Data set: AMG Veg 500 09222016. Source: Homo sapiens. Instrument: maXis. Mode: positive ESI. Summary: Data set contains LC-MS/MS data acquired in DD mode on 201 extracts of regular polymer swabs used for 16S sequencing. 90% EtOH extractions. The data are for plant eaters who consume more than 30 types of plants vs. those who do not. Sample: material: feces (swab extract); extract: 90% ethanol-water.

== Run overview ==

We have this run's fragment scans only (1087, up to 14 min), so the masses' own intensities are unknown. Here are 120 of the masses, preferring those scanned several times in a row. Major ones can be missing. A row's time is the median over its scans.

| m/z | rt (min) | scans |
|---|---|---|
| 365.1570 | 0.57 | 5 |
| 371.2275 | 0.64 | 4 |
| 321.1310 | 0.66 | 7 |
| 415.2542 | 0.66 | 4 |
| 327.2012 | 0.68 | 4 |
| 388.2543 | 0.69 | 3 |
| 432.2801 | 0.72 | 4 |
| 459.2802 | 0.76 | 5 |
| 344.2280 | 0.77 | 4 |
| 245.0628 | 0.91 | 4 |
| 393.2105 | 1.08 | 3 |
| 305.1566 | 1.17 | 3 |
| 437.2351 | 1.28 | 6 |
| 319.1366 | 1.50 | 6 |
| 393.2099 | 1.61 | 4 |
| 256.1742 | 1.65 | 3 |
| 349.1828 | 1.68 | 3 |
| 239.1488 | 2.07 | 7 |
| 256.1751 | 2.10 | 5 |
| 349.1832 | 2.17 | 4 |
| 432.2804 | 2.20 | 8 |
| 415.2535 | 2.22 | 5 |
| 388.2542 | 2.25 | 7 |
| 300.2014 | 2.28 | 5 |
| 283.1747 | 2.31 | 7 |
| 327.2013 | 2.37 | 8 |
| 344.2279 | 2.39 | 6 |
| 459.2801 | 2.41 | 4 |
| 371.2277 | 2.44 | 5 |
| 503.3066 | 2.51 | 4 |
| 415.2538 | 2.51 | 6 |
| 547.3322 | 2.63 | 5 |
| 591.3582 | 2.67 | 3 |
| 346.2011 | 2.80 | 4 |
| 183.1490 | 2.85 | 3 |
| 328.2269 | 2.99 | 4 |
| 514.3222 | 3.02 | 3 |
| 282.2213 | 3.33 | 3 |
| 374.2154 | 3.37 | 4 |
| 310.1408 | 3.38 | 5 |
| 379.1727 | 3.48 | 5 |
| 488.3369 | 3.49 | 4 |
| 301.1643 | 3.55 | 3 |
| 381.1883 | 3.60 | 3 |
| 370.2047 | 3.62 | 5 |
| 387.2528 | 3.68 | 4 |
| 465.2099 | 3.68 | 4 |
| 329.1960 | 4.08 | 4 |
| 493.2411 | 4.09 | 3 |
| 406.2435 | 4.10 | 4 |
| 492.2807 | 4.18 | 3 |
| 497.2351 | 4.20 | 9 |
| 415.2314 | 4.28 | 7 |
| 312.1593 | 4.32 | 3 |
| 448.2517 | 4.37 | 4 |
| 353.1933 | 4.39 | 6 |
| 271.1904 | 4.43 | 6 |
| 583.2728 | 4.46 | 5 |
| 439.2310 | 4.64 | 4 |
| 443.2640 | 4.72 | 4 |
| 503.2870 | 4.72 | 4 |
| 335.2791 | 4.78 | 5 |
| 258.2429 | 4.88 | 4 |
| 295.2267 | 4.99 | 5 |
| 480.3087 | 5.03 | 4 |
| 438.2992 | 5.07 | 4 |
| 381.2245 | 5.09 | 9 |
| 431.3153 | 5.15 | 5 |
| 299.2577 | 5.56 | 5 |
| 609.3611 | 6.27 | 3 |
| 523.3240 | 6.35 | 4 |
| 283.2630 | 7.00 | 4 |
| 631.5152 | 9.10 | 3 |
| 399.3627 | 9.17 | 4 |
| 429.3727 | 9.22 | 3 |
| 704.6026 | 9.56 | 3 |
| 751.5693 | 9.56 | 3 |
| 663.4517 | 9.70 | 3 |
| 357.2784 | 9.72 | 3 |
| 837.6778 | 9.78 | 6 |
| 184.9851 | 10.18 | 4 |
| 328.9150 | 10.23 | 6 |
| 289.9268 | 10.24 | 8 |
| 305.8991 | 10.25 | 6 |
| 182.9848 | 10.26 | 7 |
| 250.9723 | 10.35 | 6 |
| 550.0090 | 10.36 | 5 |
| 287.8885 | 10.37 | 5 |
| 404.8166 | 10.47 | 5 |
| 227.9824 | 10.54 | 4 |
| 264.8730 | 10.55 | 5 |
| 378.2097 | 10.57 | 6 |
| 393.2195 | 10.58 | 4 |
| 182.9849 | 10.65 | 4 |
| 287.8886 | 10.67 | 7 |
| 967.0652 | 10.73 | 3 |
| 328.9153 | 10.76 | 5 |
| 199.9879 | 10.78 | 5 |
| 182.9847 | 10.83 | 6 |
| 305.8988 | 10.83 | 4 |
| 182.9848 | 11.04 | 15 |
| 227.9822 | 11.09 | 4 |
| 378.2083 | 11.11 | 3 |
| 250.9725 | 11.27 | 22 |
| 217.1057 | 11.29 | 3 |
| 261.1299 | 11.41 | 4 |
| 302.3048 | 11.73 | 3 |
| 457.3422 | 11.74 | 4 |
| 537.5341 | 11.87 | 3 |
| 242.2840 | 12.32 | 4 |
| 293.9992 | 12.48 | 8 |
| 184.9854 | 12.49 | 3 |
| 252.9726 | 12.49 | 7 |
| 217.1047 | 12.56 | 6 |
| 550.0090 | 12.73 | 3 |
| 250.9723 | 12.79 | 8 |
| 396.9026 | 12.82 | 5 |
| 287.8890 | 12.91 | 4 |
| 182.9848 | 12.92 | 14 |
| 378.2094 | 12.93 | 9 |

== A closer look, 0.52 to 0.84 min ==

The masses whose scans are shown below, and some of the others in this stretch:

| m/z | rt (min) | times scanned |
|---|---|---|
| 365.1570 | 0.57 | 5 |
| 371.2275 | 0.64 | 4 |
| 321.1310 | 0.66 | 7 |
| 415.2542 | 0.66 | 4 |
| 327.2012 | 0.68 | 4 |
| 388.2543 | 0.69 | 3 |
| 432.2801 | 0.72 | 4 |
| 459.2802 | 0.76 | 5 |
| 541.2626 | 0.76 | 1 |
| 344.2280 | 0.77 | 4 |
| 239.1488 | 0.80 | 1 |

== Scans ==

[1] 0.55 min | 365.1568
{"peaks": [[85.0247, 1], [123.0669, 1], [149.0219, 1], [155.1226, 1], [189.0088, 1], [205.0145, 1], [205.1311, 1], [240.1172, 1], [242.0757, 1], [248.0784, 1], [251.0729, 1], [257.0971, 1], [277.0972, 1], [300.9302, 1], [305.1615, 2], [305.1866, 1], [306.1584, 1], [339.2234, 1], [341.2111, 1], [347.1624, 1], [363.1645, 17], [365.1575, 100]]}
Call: Tentative composition C14H30KO8+. Another ion of the same compound would help confirm this.

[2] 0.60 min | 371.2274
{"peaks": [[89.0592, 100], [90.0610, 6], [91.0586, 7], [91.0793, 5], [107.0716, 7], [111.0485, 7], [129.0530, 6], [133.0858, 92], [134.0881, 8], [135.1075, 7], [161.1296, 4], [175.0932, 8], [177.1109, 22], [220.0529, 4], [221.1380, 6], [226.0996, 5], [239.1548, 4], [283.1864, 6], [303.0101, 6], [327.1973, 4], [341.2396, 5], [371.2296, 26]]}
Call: Composition C16H35O9+; not identified further. This scan alone may not settle the call.
Annotated peaks: 89.0592 C4H9O2+; 133.0858 C6H13O3+; 177.1109 C8H17O4+; 221.1380 C10H21O5+; 371.2296 C16H35O9+ (precursor)

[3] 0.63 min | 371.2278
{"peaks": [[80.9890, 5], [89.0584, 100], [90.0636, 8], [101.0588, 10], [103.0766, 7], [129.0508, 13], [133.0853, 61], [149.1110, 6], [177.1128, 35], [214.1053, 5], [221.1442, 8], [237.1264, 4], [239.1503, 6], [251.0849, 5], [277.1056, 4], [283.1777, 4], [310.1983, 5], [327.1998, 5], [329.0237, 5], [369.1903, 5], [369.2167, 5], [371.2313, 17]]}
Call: Tentative composition C16H35O9+.
Annotated peaks: 89.0584 C4H9O2+; 101.0588 C5H9O2+; 133.0853 C6H13O3+; 327.1998 C14H31O8+

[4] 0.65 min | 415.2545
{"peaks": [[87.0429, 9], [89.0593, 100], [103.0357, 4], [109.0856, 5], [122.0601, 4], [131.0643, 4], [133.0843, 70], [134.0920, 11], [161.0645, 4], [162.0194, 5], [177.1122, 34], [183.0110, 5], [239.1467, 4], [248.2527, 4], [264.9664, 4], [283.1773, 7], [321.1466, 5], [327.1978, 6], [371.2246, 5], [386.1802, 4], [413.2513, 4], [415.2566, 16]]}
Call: Likely Nonaethylene glycol, OCCOCCOCCOCCOCCOCCOCCOCCOCCO (C18H38O10, [M+H]+). This scan alone may not settle the call.
Annotated peaks: 87.0429 C4H7O2+; 89.0593 C4H9O2+ from *CCOCCO; 133.0843 C6H13O3+ from *CCOCCOCCO; 177.1122 C8H17O4+ from *CCOCCOCCOCCO; 239.1467 C10H23O6+ from *OCCOCCOCCOCCOCCO; 371.2246 C16H35O9+
Possible structures for C18H38O10 [M+H]+ (probability): Nonaethylene glycol, OCCOCCOCCOCCOCCOCCOCCOCCOCCO 76%; OCCOCCOCCOCC(COCCO)COCCOCCOCCO 3%; something else 21%

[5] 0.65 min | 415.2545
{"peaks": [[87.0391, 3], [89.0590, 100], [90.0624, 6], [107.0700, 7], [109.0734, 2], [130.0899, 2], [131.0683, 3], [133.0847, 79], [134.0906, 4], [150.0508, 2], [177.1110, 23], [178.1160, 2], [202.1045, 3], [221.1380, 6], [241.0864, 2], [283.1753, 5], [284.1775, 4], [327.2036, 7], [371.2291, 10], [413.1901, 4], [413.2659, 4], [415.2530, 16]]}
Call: [M+H]+ of C18H38O10; best candidate, uncertain: Nonaethylene glycol, OCCOCCOCCOCCOCCOCCOCCOCCOCCO.
Annotated peaks: 89.0590 C4H9O2+; 107.0700 C4H11O3+; 133.0847 C6H13O3+; 177.1110 C8H17O4+; 221.1380 C10H21O5+; 415.2530 C18H39O10+ (precursor)
Possible structures for C18H38O10 [M+H]+ (probability): Nonaethylene glycol, OCCOCCOCCOCCOCCOCCOCCOCCOCCO 52%; something else 48%

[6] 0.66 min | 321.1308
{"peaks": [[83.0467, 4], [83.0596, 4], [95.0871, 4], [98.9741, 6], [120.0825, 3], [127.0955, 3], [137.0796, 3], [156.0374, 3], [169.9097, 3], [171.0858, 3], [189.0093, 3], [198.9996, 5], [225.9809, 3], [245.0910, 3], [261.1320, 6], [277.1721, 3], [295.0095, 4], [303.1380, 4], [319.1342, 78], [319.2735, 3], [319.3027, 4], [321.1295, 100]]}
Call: Tentative composition C12H26KO7+. Another ion of the same compound would help confirm this.

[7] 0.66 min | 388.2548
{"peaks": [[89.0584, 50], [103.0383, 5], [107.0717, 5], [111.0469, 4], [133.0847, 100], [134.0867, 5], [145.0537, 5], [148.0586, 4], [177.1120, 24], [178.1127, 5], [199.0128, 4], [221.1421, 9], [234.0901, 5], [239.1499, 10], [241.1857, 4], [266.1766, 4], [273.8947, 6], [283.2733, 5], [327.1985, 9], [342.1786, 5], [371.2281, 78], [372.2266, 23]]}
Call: Likely Octaethylene glycol, OCCOCCOCCOCCOCCOCCOCCOCCO (C16H34O9, [M+NH4]+). This scan alone may not settle the call.
Annotated peaks: 89.0584 C4H9O2+ from *CCOCCO; 103.0383 C4H7O3+; 133.0847 C6H13O3+ from *CCOCCOCCO; 177.1120 C8H17O4+ from *CCOCCOCCOCCO; 327.1985 C14H31O8+ from *OCCOCCOCCOCCOCCOCCOCCO
Possible structures for C16H34O9 [M+NH4]+ (probability): Octaethylene glycol, OCCOCCOCCOCCOCCOCCOCCOCCO 78%; something else 22%

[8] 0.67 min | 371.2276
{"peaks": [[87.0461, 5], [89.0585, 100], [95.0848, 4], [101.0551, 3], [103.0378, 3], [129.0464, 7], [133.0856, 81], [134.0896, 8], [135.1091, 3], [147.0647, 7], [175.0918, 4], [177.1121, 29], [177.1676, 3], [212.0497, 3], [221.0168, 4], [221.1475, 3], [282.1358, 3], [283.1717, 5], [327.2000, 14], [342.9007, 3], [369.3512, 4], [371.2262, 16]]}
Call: Elutes with scan 7, and together they fit one molecule, C16H34O9, as [M+NH4]+ there and [M+H]+ here. Likely Octaethylene glycol, OCCOCCOCCOCCOCCOCCOCCOCCO (C16H34O9, [M+H]+).
Annotated peaks: 89.0585 C4H9O2+ from *CCOCCO; 95.0848 C7H11+; 133.0856 C6H13O3+ from *CCOCCOCCO; 147.0647 C6H11O4+; 177.1121 C8H17O4+ from *CCOCCOCCOCCO; 327.2000 C14H31O8+; 371.2262 C16H35O9+ (precursor)
Possible structures for C16H34O9 [M+H]+ (probability): Octaethylene glycol, OCCOCCOCCOCCOCCOCCOCCOCCO 88%; something else 12%

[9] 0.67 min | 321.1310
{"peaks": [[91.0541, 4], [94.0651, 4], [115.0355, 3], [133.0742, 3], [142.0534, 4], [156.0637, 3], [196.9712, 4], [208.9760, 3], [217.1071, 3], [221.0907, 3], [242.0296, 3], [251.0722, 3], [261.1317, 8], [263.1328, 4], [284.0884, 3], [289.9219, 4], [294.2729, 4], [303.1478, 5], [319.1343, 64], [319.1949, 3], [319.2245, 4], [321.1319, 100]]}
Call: Low-mass fragments fit 94.0651 C6H8N+, 91.0541 C7H7+. No confident formula. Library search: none.

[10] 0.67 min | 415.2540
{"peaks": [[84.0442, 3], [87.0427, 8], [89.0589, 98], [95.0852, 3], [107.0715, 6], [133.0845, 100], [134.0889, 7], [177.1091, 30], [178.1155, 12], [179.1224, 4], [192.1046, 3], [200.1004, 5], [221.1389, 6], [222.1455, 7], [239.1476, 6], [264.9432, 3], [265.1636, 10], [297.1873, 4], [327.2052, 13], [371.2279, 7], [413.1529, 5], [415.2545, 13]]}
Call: Likely Nonaethylene glycol, OCCOCCOCCOCCOCCOCCOCCOCCOCCO (C18H38O10, [M+H]+). This scan alone may not settle the call.
Annotated peaks: 87.0427 C4H7O2+; 89.0589 C4H9O2+ from *CCOCCO; 133.0845 C6H13O3+ from *CCOCCOCCO; 239.1476 C10H23O6+ from *OCCOCCOCCOCCOCCO; 265.1636 C12H25O6+ from *CCOCCOCCOCCOCCOCCO; 415.2545 C18H39O10+ (precursor)
Possible structures for C18H38O10 [M+H]+ (probability): Nonaethylene glycol, OCCOCCOCCOCCOCCOCCOCCOCCOCCO 90%; something else 10%

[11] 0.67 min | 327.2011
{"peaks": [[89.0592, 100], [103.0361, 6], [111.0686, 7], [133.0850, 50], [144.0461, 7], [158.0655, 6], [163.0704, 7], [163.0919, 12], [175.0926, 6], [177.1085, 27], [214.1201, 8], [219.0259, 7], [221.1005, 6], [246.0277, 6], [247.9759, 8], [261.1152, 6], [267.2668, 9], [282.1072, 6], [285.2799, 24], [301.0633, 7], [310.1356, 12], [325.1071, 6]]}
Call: [M+H]+ of C14H30O8; best candidate, uncertain: heptaethylene glycol, OCCOCCOCCOCCOCCOCCOCCO.
Annotated peaks: 89.0592 C4H9O2+; 133.0850 C6H13O3+
Possible structures for C14H30O8 [M+H]+ (probability): heptaethylene glycol, OCCOCCOCCOCCOCCOCCOCCO 50%; something else 50%

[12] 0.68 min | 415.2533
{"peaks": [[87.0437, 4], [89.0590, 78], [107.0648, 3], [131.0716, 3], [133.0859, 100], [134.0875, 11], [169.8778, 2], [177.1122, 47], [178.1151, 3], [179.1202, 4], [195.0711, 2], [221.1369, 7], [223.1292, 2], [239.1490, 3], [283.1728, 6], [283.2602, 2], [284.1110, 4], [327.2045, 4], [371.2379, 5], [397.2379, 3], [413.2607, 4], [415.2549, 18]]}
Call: Likely Nonaethylene glycol, OCCOCCOCCOCCOCCOCCOCCOCCOCCO (C18H38O10, [M+H]+). This scan alone may not settle the call.
Annotated peaks: 87.0437 C4H7O2+; 89.0590 C4H9O2+ from *CCOCCO; 133.0859 C6H13O3+ from *CCOCCOCCO; 177.1122 C8H17O4+ from *CCOCCOCCOCCO; 221.1369 C10H21O5+ from *CCOCCOCCOCCOCCO; 283.1728 C12H27O7+ from *OCCOCCOCCOCCOCCOCCO; 415.2549 C18H39O10+ (precursor)
Possible structures for C18H38O10 [M+H]+ (probability): Nonaethylene glycol, OCCOCCOCCOCCOCCOCCOCCOCCOCCO 90%; something else 10%

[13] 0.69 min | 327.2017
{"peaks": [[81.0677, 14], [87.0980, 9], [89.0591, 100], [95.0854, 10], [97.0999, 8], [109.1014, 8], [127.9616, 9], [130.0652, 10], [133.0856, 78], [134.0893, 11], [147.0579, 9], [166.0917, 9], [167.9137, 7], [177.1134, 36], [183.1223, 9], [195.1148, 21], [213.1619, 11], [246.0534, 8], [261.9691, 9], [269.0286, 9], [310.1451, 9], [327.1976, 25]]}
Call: [M+H]+ of C14H30O8; best candidate, uncertain: heptaethylene glycol, OCCOCCOCCOCCOCCOCCOCCO.
Annotated peaks: 89.0591 C4H9O2+; 95.0854 C7H11+; 97.0999 C7H13+; 109.1014 C8H13+; 133.0856 C6H13O3+; 327.1976 C14H31O8+ (precursor)
Possible structures for C14H30O8 [M+H]+ (probability): heptaethylene glycol, OCCOCCOCCOCCOCCOCCOCCO 50%; something else 50%

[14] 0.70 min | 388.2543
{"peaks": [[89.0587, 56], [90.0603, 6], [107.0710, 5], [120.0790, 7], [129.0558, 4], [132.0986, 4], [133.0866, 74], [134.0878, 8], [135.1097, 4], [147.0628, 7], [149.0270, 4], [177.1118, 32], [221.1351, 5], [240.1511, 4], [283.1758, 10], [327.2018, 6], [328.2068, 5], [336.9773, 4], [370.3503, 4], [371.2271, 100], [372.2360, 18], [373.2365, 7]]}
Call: Likely Octaethylene glycol, OCCOCCOCCOCCOCCOCCOCCOCCO (C16H34O9, [M+NH4]+). This scan alone may not settle the call.
Annotated peaks: 89.0587 C4H9O2+ from *CCOCCO; 177.1118 C8H17O4+ from *CCOCCOCCOCCO; 371.2271 C16H35O9+
Possible structures for C16H34O9 [M+NH4]+ (probability): Octaethylene glycol, OCCOCCOCCOCCOCCOCCOCCOCCO 78%; something else 22%

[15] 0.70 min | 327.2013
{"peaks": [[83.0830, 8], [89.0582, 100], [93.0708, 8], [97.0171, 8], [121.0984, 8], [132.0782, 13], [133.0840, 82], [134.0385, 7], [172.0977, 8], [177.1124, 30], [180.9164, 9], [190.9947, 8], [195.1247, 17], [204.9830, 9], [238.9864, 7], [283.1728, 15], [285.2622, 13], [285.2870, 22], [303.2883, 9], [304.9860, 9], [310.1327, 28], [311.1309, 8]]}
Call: Tentative composition C14H31O8+. Some main peaks are unassigned, so the spectrum may be mixed.

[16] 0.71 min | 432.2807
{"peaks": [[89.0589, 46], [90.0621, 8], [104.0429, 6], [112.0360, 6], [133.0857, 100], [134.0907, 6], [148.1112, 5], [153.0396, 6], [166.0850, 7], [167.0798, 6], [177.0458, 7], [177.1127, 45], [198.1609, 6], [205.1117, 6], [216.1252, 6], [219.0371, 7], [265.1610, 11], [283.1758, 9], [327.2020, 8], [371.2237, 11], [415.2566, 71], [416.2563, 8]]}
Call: Comes out with scan 4, and together they fit one molecule, C18H38O10, as [M+H]+ there and [M+NH4]+ here. That would make the ion C18H42NO10+.
Annotated peaks: 89.0589 C4H9O2+; 133.0857 C6H13O3+; 148.1112 C10H14N+; 166.0850 C9H12NO2+

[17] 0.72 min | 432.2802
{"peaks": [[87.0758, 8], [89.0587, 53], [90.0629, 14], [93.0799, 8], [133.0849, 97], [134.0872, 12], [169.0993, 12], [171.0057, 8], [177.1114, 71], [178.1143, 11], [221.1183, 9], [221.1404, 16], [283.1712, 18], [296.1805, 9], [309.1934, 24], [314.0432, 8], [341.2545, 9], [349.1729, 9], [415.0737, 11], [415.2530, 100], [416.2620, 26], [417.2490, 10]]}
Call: Elutes with scan 4, and together they fit one molecule, C18H38O10, as [M+H]+ there and [M+NH4]+ here. Likely Nonaethylene glycol, OCCOCCOCCOCCOCCOCCOCCOCCOCCO (C18H38O10, [M+NH4]+).
Annotated peaks: 89.0587 C4H9O2+ from *CCOCCO; 133.0849 C6H13O3+ from *CCOCCOCCO; 177.1114 C8H17O4+ from *CCOCCOCCOCCO; 221.1404 C13H19NO2+•; 415.2530 C18H39O10+
Possible structures for C18H38O10 [M+NH4]+ (probability): Nonaethylene glycol, OCCOCCOCCOCCOCCOCCOCCOCCOCCO 80%; something else 20%

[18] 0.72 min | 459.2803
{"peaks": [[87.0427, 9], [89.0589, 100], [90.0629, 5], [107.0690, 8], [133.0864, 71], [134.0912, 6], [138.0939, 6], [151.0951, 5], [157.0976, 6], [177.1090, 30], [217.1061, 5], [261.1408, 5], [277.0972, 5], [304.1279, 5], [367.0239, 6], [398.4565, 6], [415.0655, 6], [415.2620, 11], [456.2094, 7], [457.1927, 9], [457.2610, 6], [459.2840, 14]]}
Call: Likely decaethylene glycol, OCCOCCOCCOCCOCCOCCOCCOCCOCCOCCO (C20H42O11, [M+H]+).

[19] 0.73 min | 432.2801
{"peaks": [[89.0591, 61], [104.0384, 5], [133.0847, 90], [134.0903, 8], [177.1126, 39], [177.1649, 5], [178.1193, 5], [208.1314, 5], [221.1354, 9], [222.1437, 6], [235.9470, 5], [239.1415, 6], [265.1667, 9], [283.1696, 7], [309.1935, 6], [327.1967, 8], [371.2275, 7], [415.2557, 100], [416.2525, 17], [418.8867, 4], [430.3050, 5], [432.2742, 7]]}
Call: Elutes with scan 4, and together they fit one molecule, C18H38O10, as [M+H]+ there and [M+NH4]+ here. So this ion is probably C18H42NO10+.

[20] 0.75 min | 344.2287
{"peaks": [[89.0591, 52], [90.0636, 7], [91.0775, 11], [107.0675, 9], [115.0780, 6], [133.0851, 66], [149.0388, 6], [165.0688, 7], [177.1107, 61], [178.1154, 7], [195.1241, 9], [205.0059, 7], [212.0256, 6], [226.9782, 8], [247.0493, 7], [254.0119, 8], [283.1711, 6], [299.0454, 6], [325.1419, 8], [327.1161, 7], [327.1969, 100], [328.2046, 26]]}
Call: Composition C14H34NO8+; not identified further. This scan alone may not settle the call.
Annotated peaks: 89.0591 C4H9O2+; 133.0851 C6H13O3+; 177.1107 C8H17O4+

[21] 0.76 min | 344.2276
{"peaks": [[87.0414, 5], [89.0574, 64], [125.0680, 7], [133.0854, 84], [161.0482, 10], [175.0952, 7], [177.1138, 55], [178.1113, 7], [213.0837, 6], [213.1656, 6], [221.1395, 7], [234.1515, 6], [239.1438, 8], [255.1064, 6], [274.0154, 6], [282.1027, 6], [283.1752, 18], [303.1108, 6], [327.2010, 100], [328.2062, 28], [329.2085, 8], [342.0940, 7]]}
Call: Composition C14H34NO8+; not identified further. This scan alone may not settle the call.
Annotated peaks: 133.0854 C6H13O3+; 175.0952 C8H15O4+; 177.1138 C11H15NO+•; 327.2010 C14H31O8+

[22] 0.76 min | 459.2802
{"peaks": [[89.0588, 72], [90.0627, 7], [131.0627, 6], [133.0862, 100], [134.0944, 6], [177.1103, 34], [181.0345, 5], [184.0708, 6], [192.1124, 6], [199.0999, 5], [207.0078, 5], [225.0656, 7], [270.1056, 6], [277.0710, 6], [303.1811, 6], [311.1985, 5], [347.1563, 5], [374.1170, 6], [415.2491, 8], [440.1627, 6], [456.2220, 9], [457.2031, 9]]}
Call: Likely decaethylene glycol, OCCOCCOCCOCCOCCOCCOCCOCCOCCOCCO (C20H42O11, [M+H]+).
Annotated peaks: 89.0588 C4H9O2+ from *CCOCCO; 133.0862 C6H13O3+ from *CCOCCOCCO; 177.1103 C8H17O4+ from *CCOCCOCCOCCO
Possible structures for C20H42O11 [M+H]+ (probability): decaethylene glycol, OCCOCCOCCOCCOCCOCCOCCOCCOCCOCCO 79%; something else 21%

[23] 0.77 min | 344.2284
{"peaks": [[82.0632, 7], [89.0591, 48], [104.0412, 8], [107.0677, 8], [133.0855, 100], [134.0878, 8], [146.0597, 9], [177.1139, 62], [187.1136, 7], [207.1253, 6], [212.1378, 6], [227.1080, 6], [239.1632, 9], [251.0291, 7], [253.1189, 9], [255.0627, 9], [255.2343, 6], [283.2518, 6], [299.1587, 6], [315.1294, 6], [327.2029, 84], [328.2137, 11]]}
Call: Composition C14H34NO8+; not identified further. This scan alone may not settle the call.
Annotated peaks: 89.0591 C4H9O2+; 133.0855 C6H13O3+; 177.1139 C11H15NO+•

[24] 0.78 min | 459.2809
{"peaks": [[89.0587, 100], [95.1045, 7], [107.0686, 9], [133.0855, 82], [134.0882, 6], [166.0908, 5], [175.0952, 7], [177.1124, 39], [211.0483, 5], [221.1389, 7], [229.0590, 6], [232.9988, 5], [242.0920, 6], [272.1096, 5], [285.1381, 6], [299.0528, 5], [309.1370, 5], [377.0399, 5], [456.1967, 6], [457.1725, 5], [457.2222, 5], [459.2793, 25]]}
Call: Likely decaethylene glycol, OCCOCCOCCOCCOCCOCCOCCOCCOCCOCCO (C20H42O11, [M+H]+). This scan alone may not settle the call.
Annotated peaks: 89.0587 C4H9O2+ from *CCOCCO; 133.0855 C6H13O3+ from *CCOCCOCCO; 175.0952 C8H15O4+; 459.2793 C20H43O11+ (precursor)
Possible structures for C20H42O11 [M+H]+ (probability): decaethylene glycol, OCCOCCOCCOCCOCCOCCOCCOCCOCCOCCO 74%; something else 26%

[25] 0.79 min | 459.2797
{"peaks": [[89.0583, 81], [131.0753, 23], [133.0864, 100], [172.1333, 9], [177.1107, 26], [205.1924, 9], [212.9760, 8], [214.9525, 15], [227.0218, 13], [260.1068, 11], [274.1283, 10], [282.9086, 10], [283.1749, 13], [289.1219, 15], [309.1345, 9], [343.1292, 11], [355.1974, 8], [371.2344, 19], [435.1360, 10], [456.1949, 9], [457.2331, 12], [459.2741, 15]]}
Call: Composition C20H43O11+; not identified further.

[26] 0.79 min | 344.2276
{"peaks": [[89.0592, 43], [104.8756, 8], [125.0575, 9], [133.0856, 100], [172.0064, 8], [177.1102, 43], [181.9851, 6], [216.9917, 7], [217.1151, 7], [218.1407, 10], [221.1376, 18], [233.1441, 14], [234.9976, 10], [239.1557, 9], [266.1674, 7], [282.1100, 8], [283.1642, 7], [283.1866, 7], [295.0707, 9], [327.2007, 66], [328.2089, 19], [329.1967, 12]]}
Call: [M+NH4]+ of C14H30O8; best candidate, uncertain: heptaethylene glycol, OCCOCCOCCOCCOCCOCCOCCO.
Annotated peaks: 89.0592 C4H9O2+; 133.0856 C6H13O3+; 327.2007 C14H31O8+
Possible structures for C14H30O8 [M+NH4]+ (probability): heptaethylene glycol, OCCOCCOCCOCCOCCOCCOCCO 58%; something else 42%

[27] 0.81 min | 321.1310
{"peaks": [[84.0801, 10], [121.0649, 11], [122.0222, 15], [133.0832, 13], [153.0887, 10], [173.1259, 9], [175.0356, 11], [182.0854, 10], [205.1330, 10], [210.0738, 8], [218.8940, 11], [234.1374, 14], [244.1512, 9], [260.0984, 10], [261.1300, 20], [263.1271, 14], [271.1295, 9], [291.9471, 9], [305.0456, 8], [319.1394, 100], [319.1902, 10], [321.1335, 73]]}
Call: Low-mass fragments fit 84.0801 C5H10N+. No confident formula. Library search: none.

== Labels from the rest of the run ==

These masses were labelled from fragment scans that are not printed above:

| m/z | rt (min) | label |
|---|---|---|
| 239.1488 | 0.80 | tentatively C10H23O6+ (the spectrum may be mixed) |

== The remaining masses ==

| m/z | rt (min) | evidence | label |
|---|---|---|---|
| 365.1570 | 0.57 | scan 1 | tentatively C14H30KO8+ |
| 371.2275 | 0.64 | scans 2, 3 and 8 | likely Octaethylene glycol, C16H34O9 [M+H]+, usually a lab contaminant |
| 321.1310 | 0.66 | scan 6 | tentatively C12H26KO7+ |
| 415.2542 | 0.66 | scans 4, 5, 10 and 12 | likely Nonaethylene glycol, C18H38O10 [M+H]+, usually a lab contaminant |
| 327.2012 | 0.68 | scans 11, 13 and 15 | tentatively heptaethylene glycol, C14H30O8 [M+H]+, usually a lab contaminant |
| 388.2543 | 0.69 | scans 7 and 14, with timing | probably [M+NH4]+ of the molecule that gives 371.2275 (likely Octaethylene glycol), usually a lab contaminant |
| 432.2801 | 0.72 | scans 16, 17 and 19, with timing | probably [M+NH4]+ of the molecule that gives 415.2542 (likely Nonaethylene glycol), usually a lab contaminant |
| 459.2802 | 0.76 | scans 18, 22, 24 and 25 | likely decaethylene glycol, C20H42O11 [M+H]+, usually a lab contaminant |
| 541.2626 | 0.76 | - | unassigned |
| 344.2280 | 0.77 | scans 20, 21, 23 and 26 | tentatively heptaethylene glycol, C14H30O8 [M+NH4]+, usually a lab contaminant |

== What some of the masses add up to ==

- At 0.64 min, 2 masses probably come from one molecule, likely Octaethylene glycol (C16H34O9), usually a lab contaminant: 371.2275 [M+H]+ and 388.2543 [M+NH4]+.
- At 0.66 min, 2 masses probably come from one molecule, likely Nonaethylene glycol (C18H38O10), usually a lab contaminant: 415.2542 [M+H]+ and 432.2801 [M+NH4]+.